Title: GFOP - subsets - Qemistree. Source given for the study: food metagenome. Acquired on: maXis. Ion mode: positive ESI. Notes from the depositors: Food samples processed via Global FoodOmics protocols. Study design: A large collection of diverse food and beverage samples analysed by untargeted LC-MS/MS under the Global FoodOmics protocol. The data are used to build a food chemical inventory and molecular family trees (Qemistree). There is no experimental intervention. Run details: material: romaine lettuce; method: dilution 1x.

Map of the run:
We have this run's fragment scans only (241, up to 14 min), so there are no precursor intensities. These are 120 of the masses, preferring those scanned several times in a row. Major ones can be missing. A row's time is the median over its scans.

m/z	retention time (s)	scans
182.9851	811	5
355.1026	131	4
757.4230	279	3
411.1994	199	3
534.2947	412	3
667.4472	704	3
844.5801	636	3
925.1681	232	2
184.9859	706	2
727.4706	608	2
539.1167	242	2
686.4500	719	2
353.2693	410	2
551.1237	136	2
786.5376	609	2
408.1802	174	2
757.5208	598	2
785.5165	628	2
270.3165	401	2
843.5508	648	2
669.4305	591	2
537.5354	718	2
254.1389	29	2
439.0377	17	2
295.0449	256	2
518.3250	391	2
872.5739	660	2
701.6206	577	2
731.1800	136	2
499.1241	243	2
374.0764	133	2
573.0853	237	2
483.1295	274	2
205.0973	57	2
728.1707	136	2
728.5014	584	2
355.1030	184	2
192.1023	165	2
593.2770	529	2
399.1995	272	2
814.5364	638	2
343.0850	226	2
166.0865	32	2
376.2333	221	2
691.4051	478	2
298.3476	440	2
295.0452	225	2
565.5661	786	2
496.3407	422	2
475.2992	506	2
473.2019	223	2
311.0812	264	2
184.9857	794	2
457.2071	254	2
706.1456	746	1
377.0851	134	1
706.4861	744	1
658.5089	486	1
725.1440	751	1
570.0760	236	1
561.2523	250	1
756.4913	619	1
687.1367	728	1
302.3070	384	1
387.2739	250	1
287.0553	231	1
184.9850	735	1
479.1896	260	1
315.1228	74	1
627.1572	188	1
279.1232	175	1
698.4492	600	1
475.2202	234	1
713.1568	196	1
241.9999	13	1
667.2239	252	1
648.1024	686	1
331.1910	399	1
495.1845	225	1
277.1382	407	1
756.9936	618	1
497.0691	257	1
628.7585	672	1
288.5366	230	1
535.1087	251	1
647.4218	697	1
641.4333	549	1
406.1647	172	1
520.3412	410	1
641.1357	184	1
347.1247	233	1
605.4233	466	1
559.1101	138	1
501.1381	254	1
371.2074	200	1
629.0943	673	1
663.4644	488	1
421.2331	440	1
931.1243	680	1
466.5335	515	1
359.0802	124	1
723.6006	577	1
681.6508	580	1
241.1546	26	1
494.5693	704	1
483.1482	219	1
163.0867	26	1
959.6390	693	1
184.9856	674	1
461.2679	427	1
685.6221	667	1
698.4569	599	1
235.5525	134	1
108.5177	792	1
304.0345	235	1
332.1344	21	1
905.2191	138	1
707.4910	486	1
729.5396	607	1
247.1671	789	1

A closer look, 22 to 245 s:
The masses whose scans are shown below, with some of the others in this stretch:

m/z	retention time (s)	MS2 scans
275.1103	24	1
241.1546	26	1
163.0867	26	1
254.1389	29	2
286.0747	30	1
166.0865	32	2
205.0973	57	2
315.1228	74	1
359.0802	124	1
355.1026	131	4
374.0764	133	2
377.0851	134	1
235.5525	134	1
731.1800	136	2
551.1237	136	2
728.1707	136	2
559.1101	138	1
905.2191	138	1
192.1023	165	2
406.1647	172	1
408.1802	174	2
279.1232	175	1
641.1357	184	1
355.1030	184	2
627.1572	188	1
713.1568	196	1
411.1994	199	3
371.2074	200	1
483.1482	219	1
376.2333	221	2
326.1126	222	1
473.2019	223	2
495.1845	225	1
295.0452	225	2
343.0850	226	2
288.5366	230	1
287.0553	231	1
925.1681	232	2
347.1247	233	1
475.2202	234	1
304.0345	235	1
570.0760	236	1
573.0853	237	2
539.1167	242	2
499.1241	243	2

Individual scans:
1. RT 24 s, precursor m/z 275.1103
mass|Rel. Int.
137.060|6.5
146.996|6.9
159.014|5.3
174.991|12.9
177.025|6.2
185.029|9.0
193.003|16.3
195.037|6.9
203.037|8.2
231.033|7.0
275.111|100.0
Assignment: The ion is C10H20NaO7+. Another ion of the same compound would help confirm this.

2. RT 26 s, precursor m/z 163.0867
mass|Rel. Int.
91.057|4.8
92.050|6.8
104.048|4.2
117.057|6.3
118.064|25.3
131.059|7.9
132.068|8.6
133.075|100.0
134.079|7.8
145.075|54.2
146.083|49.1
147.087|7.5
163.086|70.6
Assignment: Best ion formula, uncertain: C9H11N2O+. May be an in-source fragment.

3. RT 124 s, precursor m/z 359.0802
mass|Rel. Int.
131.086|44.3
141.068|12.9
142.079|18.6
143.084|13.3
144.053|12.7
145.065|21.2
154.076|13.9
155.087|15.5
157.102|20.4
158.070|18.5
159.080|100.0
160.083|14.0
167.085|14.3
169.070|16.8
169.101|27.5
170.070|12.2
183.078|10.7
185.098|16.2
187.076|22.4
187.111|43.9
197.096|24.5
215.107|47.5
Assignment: Best ion formula, uncertain: C15H19O8S+. Confidence 0.69.
Peak formulas, by exact mass:
  131.086 C10H11+
  145.065 C10H9O+
  157.102 C12H13+
  159.080 C11H11O+
  167.085 C13H11+
  169.070 C5H13O6+
  169.101 C13H13+
  187.076 C12H11O2+
  187.111 C13H15O+
  197.096 C14H13O+
  215.107 C14H15O2+

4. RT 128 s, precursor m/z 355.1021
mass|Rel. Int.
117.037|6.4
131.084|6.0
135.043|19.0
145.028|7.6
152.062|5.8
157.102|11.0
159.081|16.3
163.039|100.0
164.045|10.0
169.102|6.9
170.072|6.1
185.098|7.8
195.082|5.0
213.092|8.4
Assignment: Best ion formula, uncertain: C16H19O9+. Confidence 0.71. Class: Cinnamic acids and derivatives.
Peak formulas, by exact mass:
  145.028 C9H5O2+
  157.102 C12H13+
  159.081 C11H11O+
  163.039 C9H7O3+
  169.102 C13H13+
Chance of each structure for C16H18O9 [M+H]+:
  Chlorogenic Acid, O=C(C=Cc1ccc(O)c(O)c1)OC1CC(O)(C(=O)O)CC(O)C1O (19%)
  none of these (81%)

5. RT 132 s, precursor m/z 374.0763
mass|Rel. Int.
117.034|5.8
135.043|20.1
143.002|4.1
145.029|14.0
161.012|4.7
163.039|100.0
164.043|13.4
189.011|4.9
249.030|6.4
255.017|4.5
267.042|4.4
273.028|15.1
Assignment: Formula: undetermined. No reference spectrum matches.

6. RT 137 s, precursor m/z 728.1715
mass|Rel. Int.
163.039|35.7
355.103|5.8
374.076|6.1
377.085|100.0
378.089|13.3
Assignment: Tentative formulas, best first: C34H31N3NaO14+ 0.65. If right, neutral C34H31N3O14, [M+Na]+. Under C34H31N3NaO14+: fragment formulas: 377.085 C16H18NaO9+, 355.103 C16H19O9+, 163.039 C9H7O3+. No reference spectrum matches.

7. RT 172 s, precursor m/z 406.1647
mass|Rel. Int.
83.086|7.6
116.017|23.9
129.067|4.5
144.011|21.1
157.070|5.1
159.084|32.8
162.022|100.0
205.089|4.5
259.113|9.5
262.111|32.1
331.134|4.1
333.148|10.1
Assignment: Best ion formula, uncertain: C16H28N3O7S+. Confidence 0.76. Class: Carboxylic acids and derivatives.
Peak formulas, by exact mass:
  83.086 C6H11+
  116.017 C4H6NOS+
  144.011 C5H6NO2S+
  159.084 C8H15OS+
  162.022 C5H8NO3S+
  262.111 C11H20NO4S+
  333.148 C14H25N2O5S+
Chance of each structure for C16H27N3O7S [M+H]+:
  CCCC(CC=O)SCC(NC(=O)CCC(N)C(=O)O)C(=O)NCC(=O)O (10%)
  CCC(CC(C)=O)SCC(NC(=O)CCC(N)C(=O)O)C(=O)NCC(=O)O (10%)
  CCC(=O)CC(C)SCC(NC(=O)CCC(N)C(=O)O)C(=O)NCC(=O)O (8%)
  none of these (72%)

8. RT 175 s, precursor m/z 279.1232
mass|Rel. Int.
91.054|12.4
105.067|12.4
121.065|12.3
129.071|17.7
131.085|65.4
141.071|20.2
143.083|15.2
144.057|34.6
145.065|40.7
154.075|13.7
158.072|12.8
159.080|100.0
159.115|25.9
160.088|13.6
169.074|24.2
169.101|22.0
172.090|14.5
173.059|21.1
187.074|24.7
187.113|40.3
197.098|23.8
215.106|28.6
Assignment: Tentatively 11-B,13-Dihydro-lactucin, CC1=C2C(=O)C=C(CO)C2C2OC(=O)C(C)C2C(O)C1 (C15H18O5, [M+H]+). Confidence 0.51. Class: Lactones.
Peak formulas, by exact mass:
  91.054 C7H7+
  121.065 C8H9O+
  129.071 C10H9+
  131.085 C10H11+
  141.071 C11H9+
  144.057 C10H8O+•
  145.065 C10H9O+
  159.080 C11H11O+
  160.088 C11H12O+•
  169.101 C13H13+
  173.059 C11H9O2+
  187.113 C13H15O+
  215.106 C14H15O2+
Chance of each structure for C15H18O5 [M+H]+:
  11-B,13-Dihydro-lactucin, CC1=C2C(=O)C=C(CO)C2C2OC(=O)C(C)C2C(O)C1 (51%)
  CC1=CC(=O)C2=C(CO)CC(O)C3C(C)C(=O)OC3C12 (4%)
  none of these (45%)

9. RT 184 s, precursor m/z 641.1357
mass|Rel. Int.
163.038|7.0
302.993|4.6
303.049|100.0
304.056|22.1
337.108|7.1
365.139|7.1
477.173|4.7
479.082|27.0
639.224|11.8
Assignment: [M+H]+ of C27H28O18; a weak lead is Quercetin 3-glucuronide-7-glucoside, O=C(O)C1OC(Oc2c(-c3ccc(O)c(O)c3)oc3cc(OC4OC(CO)C(O)C(O)C4O)cc(O)c3c2=O)C(O)C(O)C1O or something close to it. Confidence 0.52. Class: Flavonoids.
Peak formulas, by exact mass:
  303.049 C15H11O7+
  337.108 C20H17O5+
  365.139 C22H21O5+
  479.082 C21H19O13+

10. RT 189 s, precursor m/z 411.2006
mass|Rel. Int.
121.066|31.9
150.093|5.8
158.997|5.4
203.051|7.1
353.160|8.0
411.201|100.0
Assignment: Best ion formula, uncertain: C19H32NaO8+. This scan alone may not settle the call.

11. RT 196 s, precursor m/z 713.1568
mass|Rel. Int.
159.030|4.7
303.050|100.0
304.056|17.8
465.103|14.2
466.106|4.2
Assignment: [M+H]+ of C30H32O20; a weak lead is O=C(O)CC(=O)OCC1OC(Oc2c(-c3ccc(OC4OC(CO)C(O)C(O)C4O)c(O)c3)oc3cc(O)cc(O)c3c2=O)C(O)C(O)C1O or something close to it. Confidence 0.53. Class: Flavonoids.
Peak formulas, by exact mass:
  159.030 C6H7O5+
  303.050 C15H11O7+
  465.103 C21H21O12+
Chance of each structure for C30H32O20 [M+H]+:
  O=C(O)CC(=O)OCC1OC(Oc2c(-c3ccc(OC4OC(CO)C(O)C(O)C4O)c(O)c3)oc3cc(O)cc(O)c3c2=O)C(O)C(O)C1O (13%)
  none of these (87%)

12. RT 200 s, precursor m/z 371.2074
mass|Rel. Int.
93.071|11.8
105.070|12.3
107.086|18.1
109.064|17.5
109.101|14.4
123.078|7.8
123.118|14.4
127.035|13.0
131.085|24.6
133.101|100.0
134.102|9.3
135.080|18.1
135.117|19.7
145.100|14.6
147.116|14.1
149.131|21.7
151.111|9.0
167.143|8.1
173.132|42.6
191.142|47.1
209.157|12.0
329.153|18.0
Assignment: C19H31O7+; most likely C19H30O7 as [M+H]+. No structure assigned. Confidence 0.81. Class: Prenol lipids.
Peak formulas, by exact mass:
  105.070 C8H9+
  107.086 C8H11+
  109.101 C8H13+
  131.085 C10H11+
  133.101 C10H13+
  135.080 C9H11O+
  135.117 C10H15+
  145.100 C11H13+
  147.116 C11H15+
  167.143 C11H19O+
  173.132 C13H17+
  191.142 C13H19O+

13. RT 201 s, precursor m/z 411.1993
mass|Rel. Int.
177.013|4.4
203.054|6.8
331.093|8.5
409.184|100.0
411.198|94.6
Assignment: Best ion formula, uncertain: C19H32NaO8+. Another ion of the same compound would help confirm this.

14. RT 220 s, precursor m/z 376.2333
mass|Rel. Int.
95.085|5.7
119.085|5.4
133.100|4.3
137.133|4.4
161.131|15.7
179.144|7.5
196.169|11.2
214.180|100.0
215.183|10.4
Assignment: C18H34NO7+; most likely C18H33NO7 as [M+H]+. No structure assigned. Confidence 0.78.
Peak formulas, by exact mass:
  95.085 C7H11+
  119.085 C9H11+
  137.133 C10H17+
  179.144 C12H19O+
  196.169 C12H22NO+
  214.180 C12H24NO2+

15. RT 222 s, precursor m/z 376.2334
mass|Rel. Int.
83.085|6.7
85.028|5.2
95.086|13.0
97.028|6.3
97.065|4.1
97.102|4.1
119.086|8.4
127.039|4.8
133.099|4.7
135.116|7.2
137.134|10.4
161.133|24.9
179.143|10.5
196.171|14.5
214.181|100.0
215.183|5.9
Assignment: C18H34NO7+; most likely C18H33NO7 as [M+H]+. No structure assigned. Confidence 0.78.
Peak formulas, by exact mass:
  83.085 C6H11+
  85.028 C4H5O2+
  95.086 C7H11+
  97.028 C5H5O2+
  97.065 C6H9O+
  97.102 C7H13+
  119.086 C9H11+
  127.039 C6H7O3+
  161.133 C12H17+
  179.143 C12H19O+
  196.171 C12H22NO+
  214.181 C12H24NO2+

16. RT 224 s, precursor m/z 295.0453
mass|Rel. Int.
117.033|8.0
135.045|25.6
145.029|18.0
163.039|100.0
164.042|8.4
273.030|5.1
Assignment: The ion is C13H11O8+. Confidence 1.00. Class: Cinnamic acids and derivatives.
Peak formulas, by exact mass:
  117.033 C8H5O+
  135.045 C8H7O2+
  145.029 C9H5O2+
  163.039 C9H7O3+

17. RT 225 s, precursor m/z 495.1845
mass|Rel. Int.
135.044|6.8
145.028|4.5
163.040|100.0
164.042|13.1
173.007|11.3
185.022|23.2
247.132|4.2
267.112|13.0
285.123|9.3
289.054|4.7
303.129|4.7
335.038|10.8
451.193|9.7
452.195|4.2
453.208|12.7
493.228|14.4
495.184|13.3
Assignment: C22H32NaO11+; most likely C22H32O11 as [M+Na]+. No structure assigned. This scan alone may not settle the call. Confidence 0.88.
Peak formulas, by exact mass:
  135.044 C8H7O2+
  145.028 C9H5O2+
  163.040 C9H7O3+
  173.007 C4H6NaO6+
  247.132 C15H19O3+
  289.054 C9H14NaO9+
  303.129 C10H23O10+
  335.038 C13H12NaO9+
  451.193 C21H32NaO9+
  495.184 C22H32NaO11+ precursor

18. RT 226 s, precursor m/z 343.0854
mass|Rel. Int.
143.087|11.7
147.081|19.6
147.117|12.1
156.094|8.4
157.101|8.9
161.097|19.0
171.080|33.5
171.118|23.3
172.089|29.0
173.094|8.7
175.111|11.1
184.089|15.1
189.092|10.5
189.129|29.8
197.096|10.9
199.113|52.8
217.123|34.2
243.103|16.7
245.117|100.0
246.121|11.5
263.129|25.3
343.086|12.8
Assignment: Best ion formula, uncertain: C15H19O7S+. Confidence 0.58.
Peak formulas, by exact mass:
  147.081 C10H11O+
  147.117 C11H15+
  157.101 C12H13+
  171.080 C12H11O+
  171.118 C13H15+
  172.089 C12H12O+•
  175.111 C12H15O+
  184.089 C13H12O+•
  189.092 C12H13O2+
  197.096 C14H13O+
  199.113 C14H15O+
  217.123 C14H17O2+
  243.103 C15H15O3+
  245.117 C15H17O3+
  263.129 C15H19O4+
  343.086 C15H19O7S+ precursor

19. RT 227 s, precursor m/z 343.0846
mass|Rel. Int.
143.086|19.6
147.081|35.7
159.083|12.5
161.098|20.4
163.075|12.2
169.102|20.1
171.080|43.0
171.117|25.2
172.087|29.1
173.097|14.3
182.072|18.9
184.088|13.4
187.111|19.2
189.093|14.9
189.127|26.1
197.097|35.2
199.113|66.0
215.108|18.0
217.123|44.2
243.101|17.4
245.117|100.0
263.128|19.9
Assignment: Best ion formula, uncertain: C15H19O7S+. Confidence 0.58.
Peak formulas, by exact mass:
  143.086 C11H11+
  147.081 C10H11O+
  159.083 C8H15OS+
  163.075 C10H11O2+
  171.080 C12H11O+
  171.117 C13H15+
  172.087 C12H12O+•
  173.097 C12H13O+
  184.088 C13H12O+•
  189.127 C13H17O+
  197.097 C14H13O+
  217.123 C14H17O2+
  243.101 C15H15O3+
  245.117 C15H17O3+
  263.128 C15H19O4+

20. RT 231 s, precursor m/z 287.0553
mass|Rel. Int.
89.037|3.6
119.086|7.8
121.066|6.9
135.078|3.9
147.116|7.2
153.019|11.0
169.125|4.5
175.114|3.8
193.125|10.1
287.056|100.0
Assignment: The ion is C15H11O6+. May be an in-source fragment.

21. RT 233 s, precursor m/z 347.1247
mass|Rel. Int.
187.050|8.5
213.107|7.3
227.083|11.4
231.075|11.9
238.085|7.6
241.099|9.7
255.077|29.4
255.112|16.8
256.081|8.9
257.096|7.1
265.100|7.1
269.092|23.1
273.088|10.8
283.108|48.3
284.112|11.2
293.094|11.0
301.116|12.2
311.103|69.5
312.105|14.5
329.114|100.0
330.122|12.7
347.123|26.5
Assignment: C17H19N2O6+; most likely C17H18N2O6 as [M+H]+. No structure assigned. Confidence 0.86.
Peak formulas, by exact mass:
  187.050 C10H7N2O2+
  255.077 C14H11N2O3+
  255.112 C15H15N2O2+
  269.092 C15H13N2O3+
  273.088 C14H13N2O4+
  283.108 C16H15N2O3+
  311.103 C17H15N2O4+
  329.114 C17H17N2O5+
  330.122 C17H18N2O5+•
  347.123 C17H19N2O6+ precursor
Chance of each structure for C17H18N2O6 [M+H]+:
  O=Cc1cc(CCC(=O)O)c(Cc2[nH]c(C=O)cc2CCC(=O)O)[nH]1 (20%)
  none of these (80%)

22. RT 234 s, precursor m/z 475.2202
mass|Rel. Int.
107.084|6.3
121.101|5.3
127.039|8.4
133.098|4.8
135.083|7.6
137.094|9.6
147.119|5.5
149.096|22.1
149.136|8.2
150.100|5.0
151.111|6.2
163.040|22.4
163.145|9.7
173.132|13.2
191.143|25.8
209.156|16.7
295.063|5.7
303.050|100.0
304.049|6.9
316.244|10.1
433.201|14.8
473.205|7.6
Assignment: Best ion formula, uncertain: C22H35O11+. This scan alone may not settle the call. Much of the strong signal is not assigned to this ion.

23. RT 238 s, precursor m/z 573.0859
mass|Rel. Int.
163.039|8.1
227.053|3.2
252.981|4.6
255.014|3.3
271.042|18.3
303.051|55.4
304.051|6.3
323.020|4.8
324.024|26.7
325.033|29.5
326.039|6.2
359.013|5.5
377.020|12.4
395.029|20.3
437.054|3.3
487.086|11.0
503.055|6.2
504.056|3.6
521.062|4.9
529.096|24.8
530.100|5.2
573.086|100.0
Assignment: [M+Na]+ of C24H22O15; probably Quercetin 3-O-malonylglucoside, O=C(O)CC(=O)OCC1OC(Oc2c(-c3ccc(O)c(O)c3)oc3cc(O)cc(O)c3c2=O)C(O)C(O)C1O or a near isomer. Confidence 0.87. Class: Flavonoids.
Peak formulas, by exact mass:
  163.039 C9H7O3+
  227.053 C8H12NaO6+
  255.014 C10H7O8+
  271.042 C9H12NaO8+
  303.051 C15H11O7+
  324.024 C15H9NaO7+•
  325.033 C17H9O7+
  529.096 C23H22NaO13+
  573.086 C24H22NaO15+ precursor

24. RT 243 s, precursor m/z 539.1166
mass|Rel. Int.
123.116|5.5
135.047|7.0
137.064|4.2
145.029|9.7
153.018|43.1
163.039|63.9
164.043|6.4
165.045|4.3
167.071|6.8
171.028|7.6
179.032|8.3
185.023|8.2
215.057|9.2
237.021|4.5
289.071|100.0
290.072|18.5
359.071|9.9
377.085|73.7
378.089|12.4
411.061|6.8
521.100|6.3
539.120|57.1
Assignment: Small ions: 167.071 C9H11O3+. Formula: undetermined. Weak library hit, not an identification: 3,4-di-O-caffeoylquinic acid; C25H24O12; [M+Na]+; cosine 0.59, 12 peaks.

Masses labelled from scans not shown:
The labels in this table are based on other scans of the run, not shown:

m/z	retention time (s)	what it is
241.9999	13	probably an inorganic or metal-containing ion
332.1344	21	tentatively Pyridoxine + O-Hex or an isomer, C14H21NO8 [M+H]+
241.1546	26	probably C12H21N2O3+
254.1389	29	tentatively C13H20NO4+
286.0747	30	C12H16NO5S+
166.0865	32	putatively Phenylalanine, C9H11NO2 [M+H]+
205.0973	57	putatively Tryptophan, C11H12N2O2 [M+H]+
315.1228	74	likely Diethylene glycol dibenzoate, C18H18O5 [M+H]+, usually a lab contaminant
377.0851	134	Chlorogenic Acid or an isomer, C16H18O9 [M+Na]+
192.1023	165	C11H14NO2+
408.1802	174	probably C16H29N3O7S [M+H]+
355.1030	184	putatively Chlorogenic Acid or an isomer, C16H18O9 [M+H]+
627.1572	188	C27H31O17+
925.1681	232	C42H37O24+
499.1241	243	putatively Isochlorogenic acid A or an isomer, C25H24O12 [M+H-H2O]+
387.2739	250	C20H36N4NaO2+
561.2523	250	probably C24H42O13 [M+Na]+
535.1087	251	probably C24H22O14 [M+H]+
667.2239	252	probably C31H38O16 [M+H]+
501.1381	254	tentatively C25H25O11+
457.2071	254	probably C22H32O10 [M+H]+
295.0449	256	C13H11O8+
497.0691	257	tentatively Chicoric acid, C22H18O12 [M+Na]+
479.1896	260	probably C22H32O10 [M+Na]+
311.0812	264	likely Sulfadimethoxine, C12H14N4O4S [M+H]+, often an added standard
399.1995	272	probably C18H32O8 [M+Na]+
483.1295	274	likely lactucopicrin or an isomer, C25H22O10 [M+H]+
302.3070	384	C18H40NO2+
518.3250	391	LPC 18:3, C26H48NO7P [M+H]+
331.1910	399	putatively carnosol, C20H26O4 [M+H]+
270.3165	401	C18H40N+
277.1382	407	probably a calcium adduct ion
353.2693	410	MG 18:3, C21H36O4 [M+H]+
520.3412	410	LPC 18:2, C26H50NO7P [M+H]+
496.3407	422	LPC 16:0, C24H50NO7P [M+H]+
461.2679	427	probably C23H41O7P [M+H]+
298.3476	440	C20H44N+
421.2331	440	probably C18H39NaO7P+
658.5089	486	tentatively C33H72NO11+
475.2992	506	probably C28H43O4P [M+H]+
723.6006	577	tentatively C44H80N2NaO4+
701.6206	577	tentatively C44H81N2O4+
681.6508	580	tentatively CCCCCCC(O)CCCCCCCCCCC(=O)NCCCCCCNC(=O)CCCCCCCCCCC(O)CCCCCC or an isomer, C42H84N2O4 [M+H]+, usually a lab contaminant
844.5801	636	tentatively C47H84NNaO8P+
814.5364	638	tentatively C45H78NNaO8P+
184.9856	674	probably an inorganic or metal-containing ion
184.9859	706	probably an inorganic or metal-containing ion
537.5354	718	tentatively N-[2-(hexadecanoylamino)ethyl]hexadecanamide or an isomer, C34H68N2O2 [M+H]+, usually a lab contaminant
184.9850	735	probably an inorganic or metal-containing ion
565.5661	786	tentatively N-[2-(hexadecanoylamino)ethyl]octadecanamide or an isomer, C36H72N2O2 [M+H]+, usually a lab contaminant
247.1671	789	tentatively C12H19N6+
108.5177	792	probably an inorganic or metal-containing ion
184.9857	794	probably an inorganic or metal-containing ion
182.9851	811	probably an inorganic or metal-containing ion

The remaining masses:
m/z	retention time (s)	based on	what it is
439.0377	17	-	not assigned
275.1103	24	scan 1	probably C10H20NaO7+
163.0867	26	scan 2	tentatively C9H11N2O+
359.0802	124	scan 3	tentatively C15H19O8S+
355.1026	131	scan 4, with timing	probably [M+H]+ of the molecule that gives 377.0851 (Chlorogenic Acid or an isomer)
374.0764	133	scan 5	not assigned
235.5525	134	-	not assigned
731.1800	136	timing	probably [2M+Na]+ of the molecule that gives 377.0851 (Chlorogenic Acid or an isomer)
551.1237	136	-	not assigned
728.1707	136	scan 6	not assigned
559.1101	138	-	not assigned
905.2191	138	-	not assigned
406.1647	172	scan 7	tentatively C16H28N3O7S+
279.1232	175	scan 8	tentatively 11-B,13-Dihydro-lactucin, C15H18O5 [M+H]+
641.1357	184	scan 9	tentatively Quercetin 3-glucuronide-7-glucoside or an isomer, C27H28O18 [M+H]+
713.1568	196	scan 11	tentatively O=C(O)CC(=O)OCC1OC(Oc2c(-c3ccc(OC4OC(CO)C(O)C(O)C4O)c(O)c3)oc3cc(O)cc(O)c3c2=O)C(O)C(O)C1O or an isomer, C30H32O20 [M+H]+
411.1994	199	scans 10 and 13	tentatively C19H32NaO8+
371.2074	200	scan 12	probably C19H30O7 [M+H]+
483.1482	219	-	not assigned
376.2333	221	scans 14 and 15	probably C18H33NO7 [M+H]+
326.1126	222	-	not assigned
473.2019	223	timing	probably [M+H]+ of the molecule that gives 495.1845 (C22H32O11)
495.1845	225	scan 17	probably C22H32O11 [M+Na]+
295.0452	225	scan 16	C13H11O8+
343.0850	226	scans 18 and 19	tentatively C15H19O7S+
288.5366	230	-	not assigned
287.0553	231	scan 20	probably C15H11O6+
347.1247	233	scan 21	probably C17H18N2O6 [M+H]+
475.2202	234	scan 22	tentatively C22H35O11+ (the spectrum may be mixed)
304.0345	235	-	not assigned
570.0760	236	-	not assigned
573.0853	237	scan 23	likely Quercetin 3-O-malonylglucoside or an isomer, C24H22O15 [M+Na]+
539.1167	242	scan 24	not assigned
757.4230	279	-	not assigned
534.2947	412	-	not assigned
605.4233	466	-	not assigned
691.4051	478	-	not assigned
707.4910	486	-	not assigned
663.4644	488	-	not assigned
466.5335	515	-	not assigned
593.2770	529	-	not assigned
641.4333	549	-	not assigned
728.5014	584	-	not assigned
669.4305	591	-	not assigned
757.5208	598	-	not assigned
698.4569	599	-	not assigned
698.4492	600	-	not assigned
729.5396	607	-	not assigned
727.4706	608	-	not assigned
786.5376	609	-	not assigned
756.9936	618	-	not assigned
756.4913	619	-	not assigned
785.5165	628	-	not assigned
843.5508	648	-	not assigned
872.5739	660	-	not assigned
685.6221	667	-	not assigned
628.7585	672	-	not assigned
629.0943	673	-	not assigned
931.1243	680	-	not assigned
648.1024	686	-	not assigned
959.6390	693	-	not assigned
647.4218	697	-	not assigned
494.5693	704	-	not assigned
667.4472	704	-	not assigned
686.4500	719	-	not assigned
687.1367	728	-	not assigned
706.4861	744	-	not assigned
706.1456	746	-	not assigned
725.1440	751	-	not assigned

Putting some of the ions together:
- At 134 s, 3 masses probably come from one molecule, Chlorogenic Acid or an isomer (C16H18O9): 377.0851 [M+Na]+, 355.1026 [M+H]+ and 731.1800 [2M+Na]+.
- At 225 s, 2 masses probably come from one molecule, C22H32O11: 495.1845 [M+Na]+ and 473.2019 [M+H]+.